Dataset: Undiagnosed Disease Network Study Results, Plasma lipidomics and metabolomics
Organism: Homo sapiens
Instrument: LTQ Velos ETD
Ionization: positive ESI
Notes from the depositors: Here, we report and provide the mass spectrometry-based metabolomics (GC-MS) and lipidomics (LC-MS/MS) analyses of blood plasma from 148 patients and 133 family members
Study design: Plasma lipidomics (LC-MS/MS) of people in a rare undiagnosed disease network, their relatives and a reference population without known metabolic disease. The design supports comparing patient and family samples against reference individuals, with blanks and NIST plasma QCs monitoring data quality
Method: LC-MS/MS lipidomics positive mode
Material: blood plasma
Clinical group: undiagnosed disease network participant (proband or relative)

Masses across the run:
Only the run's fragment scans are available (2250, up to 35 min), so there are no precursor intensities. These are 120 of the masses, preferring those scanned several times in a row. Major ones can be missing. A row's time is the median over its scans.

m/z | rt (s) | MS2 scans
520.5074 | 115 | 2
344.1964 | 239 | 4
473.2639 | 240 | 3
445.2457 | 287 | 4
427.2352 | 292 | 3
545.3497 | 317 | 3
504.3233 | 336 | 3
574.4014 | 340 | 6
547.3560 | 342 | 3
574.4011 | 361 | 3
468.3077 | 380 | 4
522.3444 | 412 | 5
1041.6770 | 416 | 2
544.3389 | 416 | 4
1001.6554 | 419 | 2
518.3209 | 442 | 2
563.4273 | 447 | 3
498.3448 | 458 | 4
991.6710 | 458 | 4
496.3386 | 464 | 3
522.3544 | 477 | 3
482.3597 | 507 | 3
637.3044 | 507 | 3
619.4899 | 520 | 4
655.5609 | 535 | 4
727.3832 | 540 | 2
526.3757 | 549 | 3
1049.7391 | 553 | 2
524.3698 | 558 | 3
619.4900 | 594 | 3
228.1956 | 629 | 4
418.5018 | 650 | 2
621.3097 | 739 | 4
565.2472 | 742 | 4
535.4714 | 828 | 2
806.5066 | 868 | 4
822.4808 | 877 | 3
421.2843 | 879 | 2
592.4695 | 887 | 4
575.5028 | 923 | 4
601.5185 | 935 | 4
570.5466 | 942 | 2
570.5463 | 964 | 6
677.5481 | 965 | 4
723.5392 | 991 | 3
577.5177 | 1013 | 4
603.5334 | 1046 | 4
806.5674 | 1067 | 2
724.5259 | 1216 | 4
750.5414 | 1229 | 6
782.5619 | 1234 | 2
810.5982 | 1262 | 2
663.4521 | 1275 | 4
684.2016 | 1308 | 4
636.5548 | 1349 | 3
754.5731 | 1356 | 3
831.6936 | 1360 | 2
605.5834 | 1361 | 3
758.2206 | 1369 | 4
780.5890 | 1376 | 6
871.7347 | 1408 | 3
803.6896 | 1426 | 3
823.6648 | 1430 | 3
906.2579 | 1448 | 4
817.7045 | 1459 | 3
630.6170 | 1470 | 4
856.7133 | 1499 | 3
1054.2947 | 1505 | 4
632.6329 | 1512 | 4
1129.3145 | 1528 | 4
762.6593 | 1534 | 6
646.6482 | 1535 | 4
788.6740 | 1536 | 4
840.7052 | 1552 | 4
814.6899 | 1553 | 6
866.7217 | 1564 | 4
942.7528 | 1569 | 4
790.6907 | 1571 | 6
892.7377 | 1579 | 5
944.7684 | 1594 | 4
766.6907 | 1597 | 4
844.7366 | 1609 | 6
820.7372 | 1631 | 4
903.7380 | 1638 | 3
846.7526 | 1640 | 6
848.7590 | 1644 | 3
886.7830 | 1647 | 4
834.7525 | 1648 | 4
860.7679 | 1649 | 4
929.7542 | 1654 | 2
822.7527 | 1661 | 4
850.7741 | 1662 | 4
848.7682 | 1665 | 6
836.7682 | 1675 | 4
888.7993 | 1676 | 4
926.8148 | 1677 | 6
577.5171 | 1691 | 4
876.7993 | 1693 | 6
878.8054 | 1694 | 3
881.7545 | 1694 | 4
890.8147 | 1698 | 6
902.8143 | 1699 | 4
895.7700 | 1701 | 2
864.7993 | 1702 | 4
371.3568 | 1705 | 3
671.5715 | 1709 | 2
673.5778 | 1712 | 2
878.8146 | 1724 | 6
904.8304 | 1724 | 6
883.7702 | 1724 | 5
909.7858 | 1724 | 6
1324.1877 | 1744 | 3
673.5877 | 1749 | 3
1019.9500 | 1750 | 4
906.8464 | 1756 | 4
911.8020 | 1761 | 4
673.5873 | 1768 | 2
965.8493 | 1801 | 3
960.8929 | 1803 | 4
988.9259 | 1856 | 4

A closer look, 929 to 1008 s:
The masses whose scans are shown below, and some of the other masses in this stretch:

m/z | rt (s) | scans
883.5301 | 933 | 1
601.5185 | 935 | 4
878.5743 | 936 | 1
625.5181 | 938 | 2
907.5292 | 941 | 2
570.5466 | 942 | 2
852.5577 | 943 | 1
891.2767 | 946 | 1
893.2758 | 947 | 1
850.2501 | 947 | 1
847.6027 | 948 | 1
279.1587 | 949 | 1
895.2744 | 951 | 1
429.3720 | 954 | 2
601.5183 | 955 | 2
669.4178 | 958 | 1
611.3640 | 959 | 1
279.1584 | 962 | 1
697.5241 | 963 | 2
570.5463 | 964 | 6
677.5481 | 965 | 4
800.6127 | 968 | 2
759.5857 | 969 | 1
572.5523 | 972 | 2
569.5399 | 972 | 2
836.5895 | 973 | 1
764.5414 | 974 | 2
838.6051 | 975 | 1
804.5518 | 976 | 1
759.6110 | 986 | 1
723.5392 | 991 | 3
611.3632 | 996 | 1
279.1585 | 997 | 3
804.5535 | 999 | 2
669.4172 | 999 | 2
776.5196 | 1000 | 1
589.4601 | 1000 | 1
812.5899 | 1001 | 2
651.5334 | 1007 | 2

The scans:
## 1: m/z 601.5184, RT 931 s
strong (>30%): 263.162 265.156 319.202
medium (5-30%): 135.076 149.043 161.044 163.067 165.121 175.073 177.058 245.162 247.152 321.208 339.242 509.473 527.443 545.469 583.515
Ion formula probably C39H69O4+. This scan alone may not settle the call.

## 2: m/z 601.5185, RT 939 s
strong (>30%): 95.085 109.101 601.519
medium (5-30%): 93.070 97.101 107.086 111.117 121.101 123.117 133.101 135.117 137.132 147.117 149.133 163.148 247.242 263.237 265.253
Ion C39H69O4+, likely [M+H-H2O]+ of C39H70O5; structure open. (p = 0.84).
Peaks: m/z 93.070 C7H9+; m/z 95.085 C7H11+; m/z 97.101 C7H13+; m/z 107.086 C8H11+; m/z 109.101 C8H13+; m/z 111.117 C8H15+; m/z 121.101 C9H13+; m/z 123.117 C9H15+; m/z 133.101 C10H13+; m/z 135.117 C10H15+; m/z 137.132 C10H17+; m/z 147.117 C11H15+; m/z 149.133 C11H17+; m/z 163.148 C12H19+; m/z 247.242 C18H31+; m/z 263.237 C18H31O+; m/z 265.253 C18H33O+; m/z 601.519 C39H69O4+ (precursor)

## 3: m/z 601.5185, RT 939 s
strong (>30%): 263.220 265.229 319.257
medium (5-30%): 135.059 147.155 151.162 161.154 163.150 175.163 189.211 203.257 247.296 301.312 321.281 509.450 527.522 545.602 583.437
Ion formula probably C39H69O4+. This scan alone may not settle the call.

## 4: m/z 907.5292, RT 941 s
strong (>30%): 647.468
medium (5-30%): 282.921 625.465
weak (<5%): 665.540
The ion is C47H81NaO13P+. This scan alone may not settle the call.

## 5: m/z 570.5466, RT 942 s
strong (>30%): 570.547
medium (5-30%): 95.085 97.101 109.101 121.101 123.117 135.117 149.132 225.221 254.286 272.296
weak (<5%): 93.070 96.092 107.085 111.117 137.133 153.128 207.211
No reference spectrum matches. Formula: undetermined. Low-mass fragments fit 153.128 C10H17O+, 149.132 C11H17+, 137.133 C10H17+, 135.117 C10H15+, 123.117 C9H15+, 121.101 C9H13+, 111.117 C8H15+, 109.101 C8H13+, 107.085 C8H11+, 97.101 C7H13+, 95.085 C7H11+, 93.070 C7H9+.

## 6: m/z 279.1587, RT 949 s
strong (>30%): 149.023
Ion C16H23O4+, likely [M+H]+ of C16H22O4; structure open. (p = 0.77). Class: Benzene and substituted derivatives.
Peaks: m/z 149.023 C8H5O3+
Candidates for C16H22O4 [M+H]+, with the chance of each: Dibutyl phthalate, CCCCOC(=O)c1ccccc1C(=O)OCCCC (0.27); Diisobutyl phthalate, CC(C)COC(=O)c1ccccc1C(=O)OCC(C)C (0.08); Octyl hydrogen phthalate, CCCCCCCCOC(=O)c1ccccc1C(=O)O (0.06); not listed (0.59)

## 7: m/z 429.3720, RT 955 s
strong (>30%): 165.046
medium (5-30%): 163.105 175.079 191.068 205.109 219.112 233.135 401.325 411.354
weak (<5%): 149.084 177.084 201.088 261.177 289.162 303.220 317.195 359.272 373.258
The ion is C29H49O2+. This scan alone may not settle the call. Much of the strong signal is not assigned to this ion.

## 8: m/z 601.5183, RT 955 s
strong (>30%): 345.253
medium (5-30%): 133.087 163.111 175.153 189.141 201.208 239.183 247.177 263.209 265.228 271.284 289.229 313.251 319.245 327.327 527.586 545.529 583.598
The ion is C39H69O4+. This scan alone may not settle the call. Much of the strong signal is not assigned to this ion.

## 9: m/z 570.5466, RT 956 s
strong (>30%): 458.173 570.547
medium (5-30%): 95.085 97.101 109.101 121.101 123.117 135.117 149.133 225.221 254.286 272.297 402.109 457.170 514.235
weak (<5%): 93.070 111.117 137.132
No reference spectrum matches. Formula: undetermined. Low-mass fragments fit 149.133 C11H17+, 137.132 C10H17+, 135.117 C10H15+, 123.117 C9H15+, 121.101 C9H13+, 111.117 C8H15+, 109.101 C8H13+, 97.101 C7H13+, 95.085 C7H11+, 93.070 C7H9+.

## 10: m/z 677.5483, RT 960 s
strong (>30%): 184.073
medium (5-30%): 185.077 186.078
Ion formula probably C37H76N2O6P+. The selected precursor is its M+2 isotope peak. (p = 0.57)

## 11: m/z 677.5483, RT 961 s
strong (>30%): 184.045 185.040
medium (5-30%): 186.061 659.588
Ion formula probably C37H76N2O6P+. The selected precursor is its M+2 isotope peak.

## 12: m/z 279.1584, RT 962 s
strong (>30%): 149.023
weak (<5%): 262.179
Ion C16H23O4+, likely [M+H]+ of C16H22O4; structure open. (p = 0.89). Class: Benzene and substituted derivatives. This scan alone may not settle the call.
Peaks: m/z 149.023 C8H5O3+
Candidates for C16H22O4 [M+H]+, with the chance of each: Diisobutyl phthalate, CC(C)COC(=O)c1ccccc1C(=O)OCC(C)C (0.27); Dibutyl phthalate, CCCCOC(=O)c1ccccc1C(=O)OCCCC (0.07); Octyl hydrogen phthalate, CCCCCCCCOC(=O)c1ccccc1C(=O)O (0.06); not listed (0.60)

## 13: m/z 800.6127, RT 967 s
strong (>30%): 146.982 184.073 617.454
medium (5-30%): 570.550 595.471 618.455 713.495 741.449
Ion C45H87NO8P+, likely [M+H]+ of C45H86NO8P; structure open. This scan alone may not settle the call. (p = 0.77).
Peaks: m/z 184.073 C5H15NO4P+; m/z 595.471 C32H68O7P+; m/z 617.454 C34H66O7P+

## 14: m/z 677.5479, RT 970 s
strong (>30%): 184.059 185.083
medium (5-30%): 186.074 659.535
Ion formula probably C37H76N2O6P+. The selected precursor is its M+2 isotope peak.

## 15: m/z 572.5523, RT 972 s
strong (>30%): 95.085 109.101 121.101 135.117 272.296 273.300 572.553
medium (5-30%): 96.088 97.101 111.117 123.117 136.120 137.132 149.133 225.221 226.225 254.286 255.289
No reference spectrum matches. Formula: undetermined. Low-mass fragments fit 149.133 C11H17+, 137.132 C10H17+, 135.117 C10H15+, 123.117 C9H15+, 121.101 C9H13+, 111.117 C8H15+, 109.101 C8H13+, 97.101 C7H13+, 95.085 C7H11+.

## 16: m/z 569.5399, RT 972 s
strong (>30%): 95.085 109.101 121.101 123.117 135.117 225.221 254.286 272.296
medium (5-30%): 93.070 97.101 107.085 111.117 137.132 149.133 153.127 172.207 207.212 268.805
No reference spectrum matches. Formula: undetermined. Low-mass fragments fit 153.127 C10H17O+, 149.133 C11H17+, 137.132 C10H17+, 135.117 C10H15+, 123.117 C9H15+, 121.101 C9H13+, 111.117 C8H15+, 109.101 C8H13+, 107.085 C8H11+, 97.101 C7H13+, 95.085 C7H11+, 93.070 C7H9+.

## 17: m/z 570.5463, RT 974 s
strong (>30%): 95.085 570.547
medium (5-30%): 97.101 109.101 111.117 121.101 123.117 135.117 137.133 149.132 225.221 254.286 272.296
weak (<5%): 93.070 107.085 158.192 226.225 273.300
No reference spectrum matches. Formula: undetermined. Low-mass fragments fit 149.132 C11H17+, 137.133 C10H17+, 135.117 C10H15+, 123.117 C9H15+, 121.101 C9H13+, 111.117 C8H15+, 109.101 C8H13+, 107.085 C8H11+, 97.101 C7H13+, 95.085 C7H11+, 93.070 C7H9+.

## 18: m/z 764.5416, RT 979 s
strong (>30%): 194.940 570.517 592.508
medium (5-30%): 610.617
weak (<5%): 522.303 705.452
Ion formula probably C40H79NO10P+. This scan alone may not settle the call. (p = 0.71).
Peaks: m/z 592.508 C33H71NO5P+

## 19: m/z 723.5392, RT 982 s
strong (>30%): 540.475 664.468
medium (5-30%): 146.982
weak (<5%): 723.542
A weak lead: SM 34:2;O2, C39H77N2O6P, [M+Na]+. (p = 0.55).
Peaks: m/z 146.982 C2H5NaO4P+; m/z 664.468 C36H68NNaO6P+; m/z 723.542 C39H77N2NaO6P+ (precursor)

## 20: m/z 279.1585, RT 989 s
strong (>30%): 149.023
Ion C16H23O4+, likely [M+H]+ of C16H22O4; structure open. (p = 0.89). Class: Benzene and substituted derivatives.
Peaks: m/z 149.023 C8H5O3+
Candidates for C16H22O4 [M+H]+, with the chance of each: Dibutyl phthalate, CCCCOC(=O)c1ccccc1C(=O)OCCCC (0.29); Diisobutyl phthalate, CC(C)COC(=O)c1ccccc1C(=O)OCC(C)C (0.08); Octyl hydrogen phthalate, CCCCCCCCOC(=O)c1ccccc1C(=O)O (0.06); not listed (0.57)

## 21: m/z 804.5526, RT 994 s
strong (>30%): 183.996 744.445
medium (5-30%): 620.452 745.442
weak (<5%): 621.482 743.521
Ion formula probably C46H79NO8P+. This scan alone may not settle the call.

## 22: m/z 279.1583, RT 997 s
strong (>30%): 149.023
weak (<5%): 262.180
Ion C16H23O4+, likely [M+H]+ of C16H22O4; structure open. (p = 0.89). Class: Benzene and substituted derivatives.
Peaks: m/z 149.023 C8H5O3+
Candidates for C16H22O4 [M+H]+, with the chance of each: Diisobutyl phthalate, CC(C)COC(=O)c1ccccc1C(=O)OCC(C)C (0.29); Dibutyl phthalate, CCCCOC(=O)c1ccccc1C(=O)OCCCC (0.07); Octyl hydrogen phthalate, CCCCCCCCOC(=O)c1ccccc1C(=O)O (0.06); not listed (0.58)

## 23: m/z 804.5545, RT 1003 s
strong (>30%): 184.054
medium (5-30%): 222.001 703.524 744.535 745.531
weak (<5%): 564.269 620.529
Ion formula probably C46H79NO8P+. This scan alone may not settle the call.

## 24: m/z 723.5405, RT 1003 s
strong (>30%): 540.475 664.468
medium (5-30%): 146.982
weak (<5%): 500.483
A weak lead: SM 34:2;O2, C39H77N2O6P, [M+Na]+. (p = 0.54).
Peaks: m/z 146.982 C2H5NaO4P+; m/z 664.468 C36H68NNaO6P+

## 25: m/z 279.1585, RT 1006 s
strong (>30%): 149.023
Ion C16H23O4+, likely [M+H]+ of C16H22O4; structure open. (p = 0.77). Class: Benzene and substituted derivatives.
Peaks: m/z 149.023 C8H5O3+
Candidates for C16H22O4 [M+H]+, with the chance of each: Dibutyl phthalate, CCCCOC(=O)c1ccccc1C(=O)OCCCC (0.28); Diisobutyl phthalate, CC(C)COC(=O)c1ccccc1C(=O)OCC(C)C (0.08); Octyl hydrogen phthalate, CCCCCCCCOC(=O)c1ccccc1C(=O)O (0.07); not listed (0.57)

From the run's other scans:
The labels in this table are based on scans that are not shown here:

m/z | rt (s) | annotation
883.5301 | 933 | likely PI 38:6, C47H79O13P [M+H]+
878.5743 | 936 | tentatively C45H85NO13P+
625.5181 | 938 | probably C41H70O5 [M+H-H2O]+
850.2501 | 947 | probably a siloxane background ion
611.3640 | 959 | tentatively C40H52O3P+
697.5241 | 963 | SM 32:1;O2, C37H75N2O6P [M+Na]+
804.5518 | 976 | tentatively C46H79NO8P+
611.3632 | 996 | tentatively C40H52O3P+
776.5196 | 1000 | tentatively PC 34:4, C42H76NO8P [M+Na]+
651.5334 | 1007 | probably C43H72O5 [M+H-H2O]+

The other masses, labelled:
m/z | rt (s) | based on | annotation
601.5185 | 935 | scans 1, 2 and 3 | probably C39H70O5 [M+H-H2O]+
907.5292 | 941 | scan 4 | probably C47H81NaO13P+
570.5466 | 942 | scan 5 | not assigned
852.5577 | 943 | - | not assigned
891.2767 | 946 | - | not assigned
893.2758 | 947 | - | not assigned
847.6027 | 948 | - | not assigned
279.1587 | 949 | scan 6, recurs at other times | probably C16H22O4 [M+H]+ (perhaps background, or a peak's tail)
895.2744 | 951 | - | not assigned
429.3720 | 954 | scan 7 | probably C29H49O2+ (the spectrum may be mixed)
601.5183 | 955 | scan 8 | probably C39H69O4+ (the spectrum may be mixed)
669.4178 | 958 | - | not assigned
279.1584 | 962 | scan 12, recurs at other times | probably C16H22O4 [M+H]+ (perhaps background, or a peak's tail)
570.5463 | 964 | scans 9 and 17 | not assigned
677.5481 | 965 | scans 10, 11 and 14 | perhaps an isotope peak of C37H76N2O6P+
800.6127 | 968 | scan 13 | probably C45H86NO8P [M+H]+
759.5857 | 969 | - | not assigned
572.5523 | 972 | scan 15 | not assigned
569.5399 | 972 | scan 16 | not assigned
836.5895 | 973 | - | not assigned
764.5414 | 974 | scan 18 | tentatively C40H79NO10P+
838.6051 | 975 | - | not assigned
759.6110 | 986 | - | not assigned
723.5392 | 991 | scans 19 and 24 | tentatively SM 34:2;O2, C39H77N2O6P [M+Na]+
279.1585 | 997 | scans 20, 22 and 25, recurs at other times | probably C16H22O4 [M+H]+ (perhaps background, or a peak's tail)
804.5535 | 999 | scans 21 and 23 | tentatively C46H79NO8P+
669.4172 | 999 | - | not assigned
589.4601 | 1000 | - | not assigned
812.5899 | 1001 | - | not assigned